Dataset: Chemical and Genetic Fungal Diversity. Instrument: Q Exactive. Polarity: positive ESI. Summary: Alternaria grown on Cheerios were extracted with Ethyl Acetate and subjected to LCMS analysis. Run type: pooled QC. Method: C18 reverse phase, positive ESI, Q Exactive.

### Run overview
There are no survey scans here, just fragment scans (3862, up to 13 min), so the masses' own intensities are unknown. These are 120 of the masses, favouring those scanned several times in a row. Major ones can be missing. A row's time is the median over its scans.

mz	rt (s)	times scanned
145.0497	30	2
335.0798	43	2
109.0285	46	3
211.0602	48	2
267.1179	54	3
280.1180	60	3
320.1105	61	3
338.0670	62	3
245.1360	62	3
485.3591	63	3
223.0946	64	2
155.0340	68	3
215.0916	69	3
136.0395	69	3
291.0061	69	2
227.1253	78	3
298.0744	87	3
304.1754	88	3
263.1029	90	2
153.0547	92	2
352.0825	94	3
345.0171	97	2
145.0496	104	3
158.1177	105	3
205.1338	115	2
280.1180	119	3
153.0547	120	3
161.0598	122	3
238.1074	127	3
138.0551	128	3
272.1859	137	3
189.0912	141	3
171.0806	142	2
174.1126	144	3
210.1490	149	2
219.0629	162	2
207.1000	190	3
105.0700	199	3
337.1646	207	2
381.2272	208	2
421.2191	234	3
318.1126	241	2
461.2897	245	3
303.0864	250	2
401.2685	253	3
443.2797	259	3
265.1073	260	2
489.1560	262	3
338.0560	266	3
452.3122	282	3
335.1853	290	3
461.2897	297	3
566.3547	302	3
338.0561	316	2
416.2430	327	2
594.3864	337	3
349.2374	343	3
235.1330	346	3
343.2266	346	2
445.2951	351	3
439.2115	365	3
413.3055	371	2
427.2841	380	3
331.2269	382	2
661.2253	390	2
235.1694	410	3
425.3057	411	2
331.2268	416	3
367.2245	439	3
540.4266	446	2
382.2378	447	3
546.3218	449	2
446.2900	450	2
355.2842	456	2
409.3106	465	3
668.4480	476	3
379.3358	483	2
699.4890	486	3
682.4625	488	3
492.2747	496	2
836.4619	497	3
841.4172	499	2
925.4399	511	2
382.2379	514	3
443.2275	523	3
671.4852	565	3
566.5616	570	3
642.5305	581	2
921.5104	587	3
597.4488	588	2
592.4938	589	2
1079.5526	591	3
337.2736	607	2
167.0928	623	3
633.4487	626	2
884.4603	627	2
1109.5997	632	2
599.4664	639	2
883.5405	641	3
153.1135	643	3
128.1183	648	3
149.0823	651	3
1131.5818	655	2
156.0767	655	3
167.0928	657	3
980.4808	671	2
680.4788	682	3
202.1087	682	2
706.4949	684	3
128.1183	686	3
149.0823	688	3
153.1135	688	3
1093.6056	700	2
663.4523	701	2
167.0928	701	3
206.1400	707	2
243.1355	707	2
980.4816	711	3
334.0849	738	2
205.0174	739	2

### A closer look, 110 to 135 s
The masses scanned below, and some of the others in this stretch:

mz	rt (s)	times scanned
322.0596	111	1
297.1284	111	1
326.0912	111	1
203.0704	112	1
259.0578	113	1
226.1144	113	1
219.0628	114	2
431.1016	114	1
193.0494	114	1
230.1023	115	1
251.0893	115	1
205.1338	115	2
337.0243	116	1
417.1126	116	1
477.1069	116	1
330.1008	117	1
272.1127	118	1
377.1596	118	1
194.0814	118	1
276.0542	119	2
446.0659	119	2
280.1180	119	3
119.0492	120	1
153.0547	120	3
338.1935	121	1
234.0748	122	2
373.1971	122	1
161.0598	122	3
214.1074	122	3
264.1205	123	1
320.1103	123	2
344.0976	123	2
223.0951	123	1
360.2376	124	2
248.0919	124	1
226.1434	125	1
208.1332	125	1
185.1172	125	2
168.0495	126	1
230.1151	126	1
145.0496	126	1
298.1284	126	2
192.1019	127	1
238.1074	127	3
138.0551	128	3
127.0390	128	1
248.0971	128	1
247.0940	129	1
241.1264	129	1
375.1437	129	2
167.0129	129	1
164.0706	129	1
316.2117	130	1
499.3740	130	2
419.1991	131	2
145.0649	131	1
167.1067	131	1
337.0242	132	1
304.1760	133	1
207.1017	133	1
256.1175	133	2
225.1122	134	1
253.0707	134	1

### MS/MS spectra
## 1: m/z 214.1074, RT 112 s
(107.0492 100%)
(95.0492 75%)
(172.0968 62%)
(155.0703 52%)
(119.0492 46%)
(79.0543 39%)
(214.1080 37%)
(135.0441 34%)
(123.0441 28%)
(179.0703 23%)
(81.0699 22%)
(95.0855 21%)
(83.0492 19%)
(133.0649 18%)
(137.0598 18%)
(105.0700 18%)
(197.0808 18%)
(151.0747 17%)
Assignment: Ion formula C10H16NO4+; adduct and structure open. Confidence 1.00.
Peak formulas, by exact mass:
  214.1080 C10H16NO4+ precursor
  197.0808 C10H13O4+ (NH3 lost)
  179.0703 C10H11O3+ (H2O + NH3 lost)
  172.0968 C8H14NO3+ (C2H2O lost)
  155.0703 C8H11O3+ (C2H5NO lost)
  151.0747 C9H11O2+ (CH5NO2 lost)
  137.0598 C8H9O2+ (C2H7NO2 lost)
  135.0441 C8H7O2+
  133.0649 C9H9O+
  123.0441 C7H7O2+ (C3H9NO2 lost)
  119.0492 C8H7O+
  107.0492 C7H7O+ (C3H9NO3 lost)
  105.0700 C8H9+ (C2H7NO4 lost)
  95.0855 C7H11+ (C3H5NO4 lost)
  95.0492 C6H7O+ (C4H9NO3 lost)
  83.0492 C5H7O+ (C5H9NO3 lost)
  81.0699 C6H9+ (C4H7NO4 lost)
  79.0543 C6H7+ (C4H9NO4 lost)

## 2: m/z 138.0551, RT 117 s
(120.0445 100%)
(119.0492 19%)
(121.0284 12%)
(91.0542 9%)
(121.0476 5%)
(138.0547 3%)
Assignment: Ion formula C7H8NO2+; adduct and structure open. Confidence 1.00.
Peak formulas, by exact mass:
  138.0547 C7H8NO2+ precursor
  121.0284 C7H5O2+ (NH3 lost)
  120.0445 C7H6NO+ (H2O lost)

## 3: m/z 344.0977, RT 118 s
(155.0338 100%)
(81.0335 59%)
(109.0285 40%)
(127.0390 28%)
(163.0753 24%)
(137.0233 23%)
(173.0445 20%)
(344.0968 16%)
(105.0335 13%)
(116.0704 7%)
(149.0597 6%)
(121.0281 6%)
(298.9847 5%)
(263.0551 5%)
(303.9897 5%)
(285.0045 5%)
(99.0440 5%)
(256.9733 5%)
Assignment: Tentative composition C14H18NO9+. Confidence 0.86.
Peak formulas, by exact mass:
  344.0968 C14H18NO9+ precursor
  263.0551 C13H11O6+
  173.0445 C7H9O5+ (C7H9NO4 lost)
  163.0753 C10H11O2+ (C4H7NO7 lost)
  155.0338 C7H7O4+ (C7H11NO5 lost)
  149.0597 C9H9O2+ (C5H9NO7 lost)
  137.0233 C7H5O3+
  127.0390 C6H7O3+
  121.0281 C7H5O2+
  109.0285 C6H5O2+
  105.0335 C7H5O+
  99.0440 C5H7O2+
  81.0335 C5H5O+

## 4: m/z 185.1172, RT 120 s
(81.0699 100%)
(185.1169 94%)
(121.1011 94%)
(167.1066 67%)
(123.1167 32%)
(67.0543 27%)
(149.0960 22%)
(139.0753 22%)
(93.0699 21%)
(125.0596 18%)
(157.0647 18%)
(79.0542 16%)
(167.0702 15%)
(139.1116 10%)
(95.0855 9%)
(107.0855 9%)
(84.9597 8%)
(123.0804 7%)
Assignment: Ion C10H17O3+, likely [M+H]+ of C10H16O3; structure open. Confidence 0.93.
Peak formulas, by exact mass:
  185.1169 C10H17O3+ precursor
  167.1066 C10H15O2+ (H2O lost)
  149.0960 C10H13O+ (2 H2O lost)
  139.1116 C9H15O+ (CH2O2 lost)
  139.0753 C8H11O2+ (C2H6O lost)
  125.0596 C7H9O2+ (C3H8O lost)
  123.1167 C9H15+ (CH2O3 lost)
  123.0804 C8H11O+ (C2H6O2 lost)
  121.1011 C9H13+ (CH2O2 + H2O lost)
  107.0855 C8H11+ (C2H6O3 lost)
  95.0855 C7H11+ (C3H6O3 lost)
  93.0699 C7H9+ (C3H8O3 lost)
  81.0699 C6H9+ (C4H8O3 lost)
  79.0542 C6H7+ (C4H10O3 lost)
  67.0543 C5H7+ (C5H10O3 lost)

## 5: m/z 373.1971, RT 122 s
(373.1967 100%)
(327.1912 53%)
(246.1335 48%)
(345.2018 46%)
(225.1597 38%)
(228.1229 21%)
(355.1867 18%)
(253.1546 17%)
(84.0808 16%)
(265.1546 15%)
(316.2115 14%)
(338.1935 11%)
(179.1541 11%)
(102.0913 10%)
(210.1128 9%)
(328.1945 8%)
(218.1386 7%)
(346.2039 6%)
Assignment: Ion formula C17H29N2O7+; adduct and structure open. Confidence 0.99.
Peak formulas, by exact mass:
  373.1967 C17H29N2O7+ precursor
  355.1867 C17H27N2O6+ (H2O lost)
  345.2018 C16H29N2O6+ (CO lost)
  327.1912 C16H27N2O5+ (CH2O2 lost)
  265.1546 C14H21N2O3+ (C3H8O4 lost)
  253.1546 C13H21N2O3+ (C4H8O4 lost)
  246.1335 C11H20NO5+ (C6H9NO2 lost)
  228.1229 C11H18NO4+ (C6H11NO3 lost)
  225.1597 C12H21N2O2+ (C5H8O5 lost)
  218.1386 C10H20NO4+ (C7H9NO3 lost)
  210.1128 C11H16NO3+ (C6H13NO4 lost)
  179.1541 C11H19N2+ (C6H10O7 lost)
  102.0913 C5H12NO+
  84.0808 C5H10N+

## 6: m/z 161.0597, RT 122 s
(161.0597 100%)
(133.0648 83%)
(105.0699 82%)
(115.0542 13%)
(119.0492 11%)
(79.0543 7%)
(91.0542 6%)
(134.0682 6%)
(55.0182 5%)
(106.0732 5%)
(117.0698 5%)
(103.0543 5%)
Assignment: Ion formula C10H9O2+; adduct and structure open. Confidence 1.00.
Peak formulas, by exact mass:
  161.0597 C10H9O2+ precursor
  133.0648 C9H9O+ (CO lost)
  119.0492 C8H7O+ (C2H2O lost)
  117.0698 C9H9+ (CO2 lost)
  115.0542 C9H7+ (CH2O2 lost)
  105.0699 C8H9+ (C2O2 lost)
  103.0543 C8H7+ (C2H2O2 lost)
  91.0542 C7H7+ (C3H2O2 lost)
  79.0543 C6H7+ (C4H2O2 lost)
  55.0182 C3H3O+ (C7H6O lost)

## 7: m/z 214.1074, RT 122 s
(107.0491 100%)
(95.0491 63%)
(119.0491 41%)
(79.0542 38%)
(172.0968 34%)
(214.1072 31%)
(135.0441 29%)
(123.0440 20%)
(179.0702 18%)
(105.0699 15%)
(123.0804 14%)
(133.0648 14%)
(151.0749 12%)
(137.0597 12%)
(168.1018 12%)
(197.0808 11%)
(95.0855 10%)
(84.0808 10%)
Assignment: Ion formula C10H16NO4+; adduct and structure open. Confidence 1.00.
Peak formulas, by exact mass:
  214.1072 C10H16NO4+ precursor
  197.0808 C10H13O4+ (NH3 lost)
  179.0702 C10H11O3+ (H2O + NH3 lost)
  172.0968 C8H14NO3+ (C2H2O lost)
  168.1018 C9H14NO2+ (CH2O2 lost)
  151.0749 C9H11O2+ (CH5NO2 lost)
  137.0597 C8H9O2+ (C2H7NO2 lost)
  135.0441 C8H7O2+
  133.0648 C9H9O+
  123.0804 C8H11O+ (C2H5NO3 lost)
  123.0440 C7H7O2+ (C3H9NO2 lost)
  119.0491 C8H7O+
  107.0491 C7H7O+ (C3H9NO3 lost)
  105.0699 C8H9+ (C2H7NO4 lost)
  95.0855 C7H11+ (C3H5NO4 lost)
  95.0491 C6H7O+ (C4H9NO3 lost)
  79.0542 C6H7+ (C4H9NO4 lost)

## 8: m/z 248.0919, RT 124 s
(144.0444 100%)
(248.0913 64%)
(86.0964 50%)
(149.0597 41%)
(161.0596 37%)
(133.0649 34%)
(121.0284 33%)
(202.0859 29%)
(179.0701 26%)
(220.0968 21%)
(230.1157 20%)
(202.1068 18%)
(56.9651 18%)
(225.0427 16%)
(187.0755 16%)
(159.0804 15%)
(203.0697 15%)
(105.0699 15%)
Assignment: Ion formula C13H14NO4+; adduct and structure open. Confidence 0.98.
Peak formulas, by exact mass:
  248.0913 C13H14NO4+ precursor
  220.0968 C12H14NO3+ (CO lost)
  203.0697 C12H11O3+ (CH3NO lost)
  202.0859 C12H12NO2+ (CH2O2 lost)
  187.0755 C12H11O2+ (CH3NO2 lost)
  179.0701 C10H11O3+ (C3H3NO lost)
  161.0596 C10H9O2+ (C3H5NO2 lost)
  159.0804 C11H11O+ (C2H3NO3 lost)
  149.0597 C9H9O2+ (C4H5NO2 lost)
  144.0444 C9H6NO+ (C4H8O3 lost)
  133.0649 C9H9O+ (C4H5NO3 lost)
  121.0284 C7H5O2+ (C6H9NO2 lost)
  105.0699 C8H9+ (C5H5NO4 lost)

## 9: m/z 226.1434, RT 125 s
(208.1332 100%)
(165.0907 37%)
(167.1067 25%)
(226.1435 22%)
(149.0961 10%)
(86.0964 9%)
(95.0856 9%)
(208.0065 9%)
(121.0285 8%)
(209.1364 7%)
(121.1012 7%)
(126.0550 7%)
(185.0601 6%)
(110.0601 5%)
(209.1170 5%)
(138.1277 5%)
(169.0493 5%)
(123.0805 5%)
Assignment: Ion C12H20NO3+, likely [M+H]+ of C12H19NO3; structure open. Confidence 0.77.
Peak formulas, by exact mass:
  226.1435 C12H20NO3+ precursor
  209.1170 C12H17O3+ (NH3 lost)
  208.1332 C12H18NO2+ (H2O lost)
  167.1067 C10H15O2+ (C2H5NO lost)
  165.0907 C10H13O2+ (C2H7NO lost)
  149.0961 C10H13O+ (C2H7NO2 lost)
  138.1277 C9H16N+ (C3H4O3 lost)
  126.0550 C6H8NO2+ (C6H12O lost)
  123.0805 C8H11O+ (C4H9NO2 lost)
  121.1012 C9H13+ (C3H7NO3 lost)
  121.0285 C7H5O2+
  110.0601 C6H8NO+ (C6H12O2 lost)
  95.0856 C7H11+ (C5H9NO3 lost)
  86.0964 C5H12N+ (C7H8O3 lost)

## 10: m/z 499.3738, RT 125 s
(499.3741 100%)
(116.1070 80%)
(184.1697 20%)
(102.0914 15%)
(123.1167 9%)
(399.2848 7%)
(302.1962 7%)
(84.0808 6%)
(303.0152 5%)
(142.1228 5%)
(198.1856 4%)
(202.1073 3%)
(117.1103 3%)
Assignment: Ion C27H51N2O6+, likely [M+H]+ of C27H50N2O6; structure open. Confidence 0.95.
Peak formulas, by exact mass:
  499.3741 C27H51N2O6+ precursor
  399.2848 C21H39N2O5+ (C6H12O lost)
  302.1962 C15H28NO5+ (C12H23NO lost)
  202.1073 C9H16NO4+
  198.1856 C12H24NO+
  184.1697 C11H22NO+
  142.1228 C8H16NO+
  123.1167 C9H15+
  116.1070 C6H14NO+
  102.0914 C5H12NO+
  84.0808 C5H10N+

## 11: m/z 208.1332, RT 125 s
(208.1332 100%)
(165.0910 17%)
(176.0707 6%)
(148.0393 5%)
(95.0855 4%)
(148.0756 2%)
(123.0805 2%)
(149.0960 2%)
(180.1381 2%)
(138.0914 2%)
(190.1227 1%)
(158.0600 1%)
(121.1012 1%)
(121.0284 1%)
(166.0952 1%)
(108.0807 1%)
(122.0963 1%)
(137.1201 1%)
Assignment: Appears at about the same time as scan 9, and the two masses fit one molecule, C12H19NO3, as [M+H]+ there and [M+H-H2O]+ here. That would make the ion C12H18NO2+.
Peak formulas, by exact mass:
  208.1332 C12H18NO2+ precursor
  190.1227 C12H16NO+ (H2O lost)
  180.1381 C11H18NO+ (CO lost)
  165.0910 C10H13O2+ (C2H5N lost)
  149.0960 C10H13O+ (C2H5NO lost)
  148.0756 C9H10NO+ (C3H8O lost)
  138.0914 C8H12NO+ (C4H6O lost)
  123.0805 C8H11O+ (C4H7NO lost)
  122.0963 C8H12N+ (C4H6O2 lost)
  121.1012 C9H13+ (C3H5NO2 lost)
  121.0284 C7H5O2+ (C5H13N lost)
  108.0807 C7H10N+ (C5H8O2 lost)
  95.0855 C7H11+ (C5H7NO2 lost)

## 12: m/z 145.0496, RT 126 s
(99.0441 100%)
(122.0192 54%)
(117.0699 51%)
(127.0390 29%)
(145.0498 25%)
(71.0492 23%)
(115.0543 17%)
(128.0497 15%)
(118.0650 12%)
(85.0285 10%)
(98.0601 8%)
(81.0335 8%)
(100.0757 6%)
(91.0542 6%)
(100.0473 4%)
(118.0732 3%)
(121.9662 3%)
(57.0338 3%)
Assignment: Ion formula C6H9O4+; adduct and structure open. Confidence 1.00.
Peak formulas, by exact mass:
  145.0498 C6H9O4+ precursor
  127.0390 C6H7O3+ (H2O lost)
  99.0441 C5H7O2+ (CH2O2 lost)
  85.0285 C4H5O2+ (C2H4O2 lost)
  81.0335 C5H5O+ (CH2O2 + H2O lost)
  71.0492 C4H7O+ (C2H2O3 lost)

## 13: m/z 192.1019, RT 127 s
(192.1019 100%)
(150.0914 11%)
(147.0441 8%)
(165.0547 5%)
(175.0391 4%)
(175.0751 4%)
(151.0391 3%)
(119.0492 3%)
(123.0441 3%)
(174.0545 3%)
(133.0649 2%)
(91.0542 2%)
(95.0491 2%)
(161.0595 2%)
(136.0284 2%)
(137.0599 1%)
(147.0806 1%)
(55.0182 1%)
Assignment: Ion formula C11H14NO2+; adduct and structure open. Confidence 0.97.
Peak formulas, by exact mass:
  192.1019 C11H14NO2+ precursor
  175.0751 C11H11O2+ (NH3 lost)
  161.0595 C10H9O2+ (CH5N lost)
  150.0914 C9H12NO+ (C2H2O lost)
  147.0806 C10H11O+ (CH3NO lost)
  147.0441 C9H7O2+ (C2H7N lost)
  137.0599 C8H9O2+ (C3H5N lost)
  133.0649 C9H9O+ (C2H5NO lost)
  123.0441 C7H7O2+ (C4H7N lost)
  119.0492 C8H7O+ (C3H7NO lost)
  95.0491 C6H7O+ (C5H7NO lost)
  91.0542 C7H7+ (C4H7NO2 lost)
  55.0182 C3H3O+ (C8H11NO lost)

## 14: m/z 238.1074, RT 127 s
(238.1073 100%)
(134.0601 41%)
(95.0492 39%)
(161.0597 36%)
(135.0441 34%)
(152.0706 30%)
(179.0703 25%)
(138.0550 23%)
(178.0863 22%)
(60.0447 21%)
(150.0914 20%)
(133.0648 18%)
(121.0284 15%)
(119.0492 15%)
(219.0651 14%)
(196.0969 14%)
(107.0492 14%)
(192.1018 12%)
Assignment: Ion formula C12H16NO4+; adduct and structure open. Confidence 0.99.
Peak formulas, by exact mass:
  238.1073 C12H16NO4+ precursor
  196.0969 C10H14NO3+ (C2H2O lost)
  192.1018 C11H14NO2+ (CH2O2 lost)
  179.0703 C10H11O3+ (C2H5NO lost)
  178.0863 C10H12NO2+ (C2H4O2 lost)
  161.0597 C10H9O2+ (C2H7NO2 lost)
  152.0706 C8H10NO2+ (C4H6O2 lost)
  150.0914 C9H12NO+ (C3H4O3 lost)
  138.0550 C7H8NO2+ (C5H8O2 lost)
  135.0441 C8H7O2+ (C4H9NO2 lost)
  134.0601 C8H8NO+ (C4H8O3 lost)
  133.0648 C9H9O+ (C3H7NO3 lost)
  121.0284 C7H5O2+ (C5H11NO2 lost)
  119.0492 C8H7O+ (C4H9NO3 lost)
  107.0492 C7H7O+ (C5H9NO3 lost)
  95.0492 C6H7O+ (C6H9NO3 lost)
  60.0447 C2H6NO+ (C10H10O3 lost)

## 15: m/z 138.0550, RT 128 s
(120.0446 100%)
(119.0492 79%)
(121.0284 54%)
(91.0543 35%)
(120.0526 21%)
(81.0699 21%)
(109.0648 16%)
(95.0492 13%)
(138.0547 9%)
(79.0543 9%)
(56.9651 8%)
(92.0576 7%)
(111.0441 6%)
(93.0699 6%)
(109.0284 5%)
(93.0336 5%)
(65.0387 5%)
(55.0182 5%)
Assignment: Ion formula C7H8NO2+; adduct and structure open.

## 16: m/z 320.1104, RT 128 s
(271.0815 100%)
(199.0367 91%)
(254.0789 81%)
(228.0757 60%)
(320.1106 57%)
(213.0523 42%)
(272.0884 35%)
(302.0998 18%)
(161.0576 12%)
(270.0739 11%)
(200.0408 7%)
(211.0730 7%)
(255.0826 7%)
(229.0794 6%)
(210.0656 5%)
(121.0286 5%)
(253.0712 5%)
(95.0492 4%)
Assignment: Ion C14H19NNaO6+, likely [M+Na]+ of C14H19NO6; structure open. Confidence 0.81.
Peak formulas, by exact mass:
  320.1106 C14H19NNaO6+ precursor
  302.0998 C14H17NNaO5+ (H2O lost)
  272.0884 C13H15NNaO4+ (CH4O2 lost)
  253.0712 C12H13O6+ (C2H6NNa lost)
  228.0757 C12H13NaO3+•
  213.0523 C11H10NaO3+ (C3H9NO3 lost)
  211.0730 C12H12NaO2+ (C2H7NO4 lost)
  199.0367 C10H8NaO3+ (C4H11NO3 lost)
  161.0576 C8H10NaO2+ (C6H9NO4 lost)
  121.0286 C7H5O2+ (C7H14NNaO4 lost)

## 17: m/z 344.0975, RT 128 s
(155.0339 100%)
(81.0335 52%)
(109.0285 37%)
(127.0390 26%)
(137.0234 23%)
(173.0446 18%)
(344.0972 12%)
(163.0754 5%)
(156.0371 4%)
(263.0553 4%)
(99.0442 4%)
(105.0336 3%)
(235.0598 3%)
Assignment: Ion formula C14H18NO9+; adduct and structure open. Confidence 0.98.
Peak formulas, by exact mass:
  344.0972 C14H18NO9+ precursor
  263.0553 C13H11O6+
  173.0446 C7H9O5+ (C7H9NO4 lost)
  163.0754 C10H11O2+ (C4H7NO7 lost)
  155.0339 C7H7O4+ (C7H11NO5 lost)
  137.0234 C7H5O3+
  127.0390 C6H7O3+
  109.0285 C6H5O2+
  81.0335 C5H5O+

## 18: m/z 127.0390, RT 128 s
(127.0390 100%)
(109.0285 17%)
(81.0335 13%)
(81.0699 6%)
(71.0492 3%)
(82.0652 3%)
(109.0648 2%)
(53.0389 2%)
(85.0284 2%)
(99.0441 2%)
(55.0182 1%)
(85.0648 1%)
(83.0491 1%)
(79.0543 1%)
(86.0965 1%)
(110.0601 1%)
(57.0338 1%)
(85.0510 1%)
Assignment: Ion formula C6H7O3+; adduct and structure open. Confidence 1.00.
Peak formulas, by exact mass:
  127.0390 C6H7O3+ precursor
  109.0285 C6H5O2+ (H2O lost)
  99.0441 C5H7O2+ (CO lost)
  85.0284 C4H5O2+ (C2H2O lost)
  83.0491 C5H7O+ (CO2 lost)
  81.0335 C5H5O+ (CH2O2 lost)
  71.0492 C4H7O+ (C2O2 lost)
  57.0338 C3H5O+ (C3H2O2 lost)
  55.0182 C3H3O+ (C3H4O2 lost)
  53.0389 C4H5+ (C2H2O3 lost)

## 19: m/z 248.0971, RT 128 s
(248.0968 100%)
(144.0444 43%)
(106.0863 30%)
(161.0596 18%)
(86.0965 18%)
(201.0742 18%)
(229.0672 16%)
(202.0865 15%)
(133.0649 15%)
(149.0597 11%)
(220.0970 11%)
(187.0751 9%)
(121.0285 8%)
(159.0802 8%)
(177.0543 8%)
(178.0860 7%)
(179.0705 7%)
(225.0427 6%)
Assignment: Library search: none. No formula scored well. Fragments with one fitting formula: 106.0863 C4H12NO2+.

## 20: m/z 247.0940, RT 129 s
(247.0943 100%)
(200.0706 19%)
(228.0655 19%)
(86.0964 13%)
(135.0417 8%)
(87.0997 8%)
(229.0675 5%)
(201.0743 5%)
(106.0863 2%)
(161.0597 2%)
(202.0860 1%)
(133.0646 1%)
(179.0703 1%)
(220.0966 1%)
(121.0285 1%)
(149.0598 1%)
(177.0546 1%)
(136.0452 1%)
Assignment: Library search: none. No formula scored well. Fragments with one fitting formula: 106.0863 C4H12NO2+, 86.0964 C5H12N+. Possible markers: 86.0964 (leucine or isoleucine immonium).

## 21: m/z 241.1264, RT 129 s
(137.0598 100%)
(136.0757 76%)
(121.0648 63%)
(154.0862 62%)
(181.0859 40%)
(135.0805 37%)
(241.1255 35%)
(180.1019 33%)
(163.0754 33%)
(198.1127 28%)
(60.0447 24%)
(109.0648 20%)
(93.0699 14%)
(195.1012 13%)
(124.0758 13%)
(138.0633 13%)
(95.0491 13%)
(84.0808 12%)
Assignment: Ion formula C12H18NO4+; adduct and structure open. The selected precursor is its M+1 isotope peak. Confidence 0.92.

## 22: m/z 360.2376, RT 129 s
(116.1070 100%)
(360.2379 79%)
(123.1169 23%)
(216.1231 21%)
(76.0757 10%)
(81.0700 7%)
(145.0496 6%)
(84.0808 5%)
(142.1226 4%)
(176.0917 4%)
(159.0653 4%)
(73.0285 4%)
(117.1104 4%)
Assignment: Ion C18H34NO6+, likely [M+H]+ of C18H33NO6; structure open. Confidence 0.95.
Peak formulas, by exact mass:
  360.2379 C18H34NO6+ precursor
  216.1231 C10H18NO4+ (C8H16O2 lost)
  176.0917 C7H14NO4+ (C11H20O2 lost)
  145.0496 C6H9O4+
  142.1226 C8H16NO+
  123.1169 C9H15+
  116.1070 C6H14NO+
  84.0808 C5H10N+
  81.0700 C6H9+
  76.0757 C3H10NO+

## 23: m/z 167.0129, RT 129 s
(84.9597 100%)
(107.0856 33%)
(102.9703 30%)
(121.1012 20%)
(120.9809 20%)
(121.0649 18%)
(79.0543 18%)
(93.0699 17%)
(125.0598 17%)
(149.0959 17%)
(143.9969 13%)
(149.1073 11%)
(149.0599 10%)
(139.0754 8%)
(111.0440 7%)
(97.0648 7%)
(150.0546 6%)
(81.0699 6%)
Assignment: Reads as calcium adduct ion (CaC5H7N2O2+). A better scan would help confirm this. Confidence 0.87.

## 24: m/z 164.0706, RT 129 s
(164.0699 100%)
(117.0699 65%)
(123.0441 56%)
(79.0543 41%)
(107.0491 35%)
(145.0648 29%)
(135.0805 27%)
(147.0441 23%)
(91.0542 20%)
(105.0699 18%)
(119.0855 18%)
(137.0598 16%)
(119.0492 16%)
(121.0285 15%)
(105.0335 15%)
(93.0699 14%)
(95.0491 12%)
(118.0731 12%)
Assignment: Ion formula C9H10NO2+; adduct and structure open. Confidence 0.97.
Peak formulas, by exact mass:
  164.0699 C9H10NO2+ precursor
  147.0441 C9H7O2+ (NH3 lost)
  137.0598 C8H9O2+ (HCN lost)
  123.0441 C7H7O2+ (C2H3N lost)
  121.0285 C7H5O2+ (C2H5N lost)
  119.0492 C8H7O+ (CH3NO lost)
  107.0491 C7H7O+ (C2H3NO lost)
  105.0699 C8H9+ (CHNO2 lost)
  105.0335 C7H5O+ (C2H5NO lost)
  95.0491 C6H7O+ (C3H3NO lost)
  93.0699 C7H9+ (C2HNO2 lost)
  91.0542 C7H7+ (C2H3NO2 lost)
  79.0543 C6H7+ (C3H3NO2 lost)

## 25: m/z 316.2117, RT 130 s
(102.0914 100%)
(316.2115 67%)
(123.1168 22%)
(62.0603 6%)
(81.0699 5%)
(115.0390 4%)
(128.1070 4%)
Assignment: Ion C16H30NO5+, likely [M+H]+ of C16H29NO5; structure open. Confidence 0.92.
Peak formulas, by exact mass:
  316.2115 C16H30NO5+ precursor
  123.1168 C9H15+ (C7H15NO5 lost)
  102.0914 C5H12NO+
  81.0699 C6H9+
  62.0603 C2H8NO+
Candidates for C16H29NO5 [M+H]+, with the chance of each:
  COC(=O)CCC(=O)OCCN1C(C)(C)CC(O)CC1(C)C (11%)
  CC1(C)CC(OC(=O)CCCC(=O)O)CC(C)(C)N1CCO (in silico) (3%)
  COC(=O)CCC(=O)OC1CC(C)(C)N(CCO)C(C)(C)C1 (in silico) (3%)
  not listed (83%)

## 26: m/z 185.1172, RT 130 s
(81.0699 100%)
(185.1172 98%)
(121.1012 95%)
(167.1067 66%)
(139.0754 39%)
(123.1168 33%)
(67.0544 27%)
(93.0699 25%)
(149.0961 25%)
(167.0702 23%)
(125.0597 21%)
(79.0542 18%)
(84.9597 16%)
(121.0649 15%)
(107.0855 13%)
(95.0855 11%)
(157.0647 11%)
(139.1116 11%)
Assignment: Ion C10H17O3+, likely [M+H]+ of C10H16O3; structure open. Confidence 0.92.
Peak formulas, by exact mass:
  185.1172 C10H17O3+ precursor
  167.1067 C10H15O2+ (H2O lost)
  149.0961 C10H13O+ (2 H2O lost)
  139.1116 C9H15O+ (CH2O2 lost)
  139.0754 C8H11O2+ (C2H6O lost)
  125.0597 C7H9O2+ (C3H8O lost)
  123.1168 C9H15+ (CH2O3 lost)
  121.1012 C9H13+ (CH2O2 + H2O lost)
  121.0649 C8H9O+
  107.0855 C8H11+ (C2H6O3 lost)
  95.0855 C7H11+ (C3H6O3 lost)
  93.0699 C7H9+ (C3H8O3 lost)
  81.0699 C6H9+ (C4H8O3 lost)
  79.0542 C6H7+ (C4H10O3 lost)
  67.0544 C5H7+ (C5H10O3 lost)

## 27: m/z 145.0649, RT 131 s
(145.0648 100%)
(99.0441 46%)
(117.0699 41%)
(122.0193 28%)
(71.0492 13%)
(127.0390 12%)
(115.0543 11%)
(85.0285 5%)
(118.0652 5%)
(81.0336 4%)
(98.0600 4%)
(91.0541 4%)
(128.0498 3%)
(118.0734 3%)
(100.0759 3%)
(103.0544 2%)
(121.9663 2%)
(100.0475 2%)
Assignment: Ion formula C10H9O+; adduct and structure open.

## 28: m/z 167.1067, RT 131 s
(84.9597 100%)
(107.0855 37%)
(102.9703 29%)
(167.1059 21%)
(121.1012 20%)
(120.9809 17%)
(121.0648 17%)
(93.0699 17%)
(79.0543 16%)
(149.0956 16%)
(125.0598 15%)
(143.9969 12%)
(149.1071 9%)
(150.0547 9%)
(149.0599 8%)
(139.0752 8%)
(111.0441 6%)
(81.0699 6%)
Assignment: Ion C10H15O2+, likely [M+H]+ of C10H14O2; structure open.

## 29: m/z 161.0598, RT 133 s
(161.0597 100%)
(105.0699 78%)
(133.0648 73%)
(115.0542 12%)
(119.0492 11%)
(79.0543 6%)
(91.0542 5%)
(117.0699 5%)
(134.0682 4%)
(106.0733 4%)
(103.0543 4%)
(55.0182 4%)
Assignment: Ion formula C10H9O2+; adduct and structure open. Confidence 1.00.
Peak formulas, by exact mass:
  161.0597 C10H9O2+ precursor
  133.0648 C9H9O+ (CO lost)
  119.0492 C8H7O+ (C2H2O lost)
  117.0699 C9H9+ (CO2 lost)
  115.0542 C9H7+ (CH2O2 lost)
  105.0699 C8H9+ (C2O2 lost)
  103.0543 C8H7+ (C2H2O2 lost)
  91.0542 C7H7+ (C3H2O2 lost)
  79.0543 C6H7+ (C4H2O2 lost)
  55.0182 C3H3O+ (C7H6O lost)

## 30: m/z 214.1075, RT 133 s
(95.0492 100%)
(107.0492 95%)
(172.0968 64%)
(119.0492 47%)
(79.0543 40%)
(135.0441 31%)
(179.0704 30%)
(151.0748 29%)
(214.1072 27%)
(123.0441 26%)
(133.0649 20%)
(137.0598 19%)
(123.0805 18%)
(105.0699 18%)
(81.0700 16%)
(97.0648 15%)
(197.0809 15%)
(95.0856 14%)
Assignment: Ion formula C10H16NO4+; adduct and structure open. Confidence 1.00.
Peak formulas, by exact mass:
  214.1072 C10H16NO4+ precursor
  197.0809 C10H13O4+ (NH3 lost)
  179.0704 C10H11O3+ (H2O + NH3 lost)
  172.0968 C8H14NO3+ (C2H2O lost)
  151.0748 C9H11O2+ (CH5NO2 lost)
  137.0598 C8H9O2+ (C2H7NO2 lost)
  135.0441 C8H7O2+
  133.0649 C9H9O+
  123.0805 C8H11O+ (C2H5NO3 lost)
  123.0441 C7H7O2+ (C3H9NO2 lost)
  119.0492 C8H7O+
  107.0492 C7H7O+ (C3H9NO3 lost)
  105.0699 C8H9+ (C2H7NO4 lost)
  97.0648 C6H9O+ (C4H7NO3 lost)
  95.0856 C7H11+ (C3H5NO4 lost)
  95.0492 C6H7O+ (C4H9NO3 lost)
  81.0700 C6H9+ (C4H7NO4 lost)
  79.0543 C6H7+ (C4H9NO4 lost)

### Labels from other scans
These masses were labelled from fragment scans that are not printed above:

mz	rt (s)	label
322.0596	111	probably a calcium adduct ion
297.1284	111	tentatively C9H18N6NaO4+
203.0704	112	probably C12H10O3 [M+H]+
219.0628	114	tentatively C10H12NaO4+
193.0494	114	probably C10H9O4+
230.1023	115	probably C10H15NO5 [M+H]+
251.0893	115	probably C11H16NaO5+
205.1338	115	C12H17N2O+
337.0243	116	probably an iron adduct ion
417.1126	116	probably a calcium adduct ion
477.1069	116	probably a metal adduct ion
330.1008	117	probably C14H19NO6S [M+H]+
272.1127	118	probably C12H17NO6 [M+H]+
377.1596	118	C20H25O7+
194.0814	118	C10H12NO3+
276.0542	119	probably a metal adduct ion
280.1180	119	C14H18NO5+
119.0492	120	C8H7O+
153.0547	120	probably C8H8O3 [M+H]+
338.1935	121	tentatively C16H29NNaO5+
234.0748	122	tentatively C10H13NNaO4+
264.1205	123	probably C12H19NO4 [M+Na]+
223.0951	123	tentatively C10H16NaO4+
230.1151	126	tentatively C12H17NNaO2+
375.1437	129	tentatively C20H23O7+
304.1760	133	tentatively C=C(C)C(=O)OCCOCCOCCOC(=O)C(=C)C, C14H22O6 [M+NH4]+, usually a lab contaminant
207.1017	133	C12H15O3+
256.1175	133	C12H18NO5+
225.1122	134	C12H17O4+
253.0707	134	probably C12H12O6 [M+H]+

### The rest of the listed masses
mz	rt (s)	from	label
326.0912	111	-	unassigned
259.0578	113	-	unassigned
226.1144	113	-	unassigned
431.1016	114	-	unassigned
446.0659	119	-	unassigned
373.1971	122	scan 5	C17H29N2O7+
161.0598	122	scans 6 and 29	C10H9O2+
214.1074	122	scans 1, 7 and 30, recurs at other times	C10H16NO4+ (perhaps background, or a peak's tail)
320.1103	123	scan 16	probably C14H19NO6 [M+Na]+
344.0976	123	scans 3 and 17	tentatively C14H18NO9+
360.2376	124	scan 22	probably C18H33NO6 [M+H]+
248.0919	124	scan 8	C13H14NO4+
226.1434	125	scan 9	probably C12H19NO3 [M+H]+
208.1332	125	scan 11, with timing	probably [M+H-H2O]+ of the molecule that gives 226.1434 (C12H19NO3)
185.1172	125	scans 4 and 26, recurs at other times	probably C10H16O3 [M+H]+ (perhaps background, or a peak's tail)
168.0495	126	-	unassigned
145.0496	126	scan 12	C6H9O4+
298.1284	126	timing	probably [M+H]+ of the molecule that gives 320.1103 (C14H19NO6)
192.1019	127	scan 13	C11H14NO2+
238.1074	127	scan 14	C12H16NO4+
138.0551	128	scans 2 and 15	C7H8NO2+
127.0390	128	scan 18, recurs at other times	C6H7O3+ (perhaps background, or a peak's tail)
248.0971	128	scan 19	unassigned
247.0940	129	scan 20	unassigned
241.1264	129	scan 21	perhaps an isotope peak of C12H18NO4+
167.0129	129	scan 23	probably a calcium adduct ion
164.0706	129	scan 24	C9H10NO2+
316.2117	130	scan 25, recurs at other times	probably C16H29NO5 [M+H]+ (perhaps background, or a peak's tail)
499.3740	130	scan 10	probably C27H50N2O6 [M+H]+
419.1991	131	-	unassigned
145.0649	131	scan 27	probably C10H9O+
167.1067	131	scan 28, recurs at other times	probably C10H14O2 [M+H]+ (perhaps background, or a peak's tail)
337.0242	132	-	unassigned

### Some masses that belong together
- At 123 s, 2 masses probably come from one molecule, C14H19NO6: 320.1103 [M+Na]+ and 298.1284 [M+H]+.
- At 125 s, 2 masses probably come from one molecule, C12H19NO3: 226.1434 [M+H]+ and 208.1332 [M+H-H2O]+.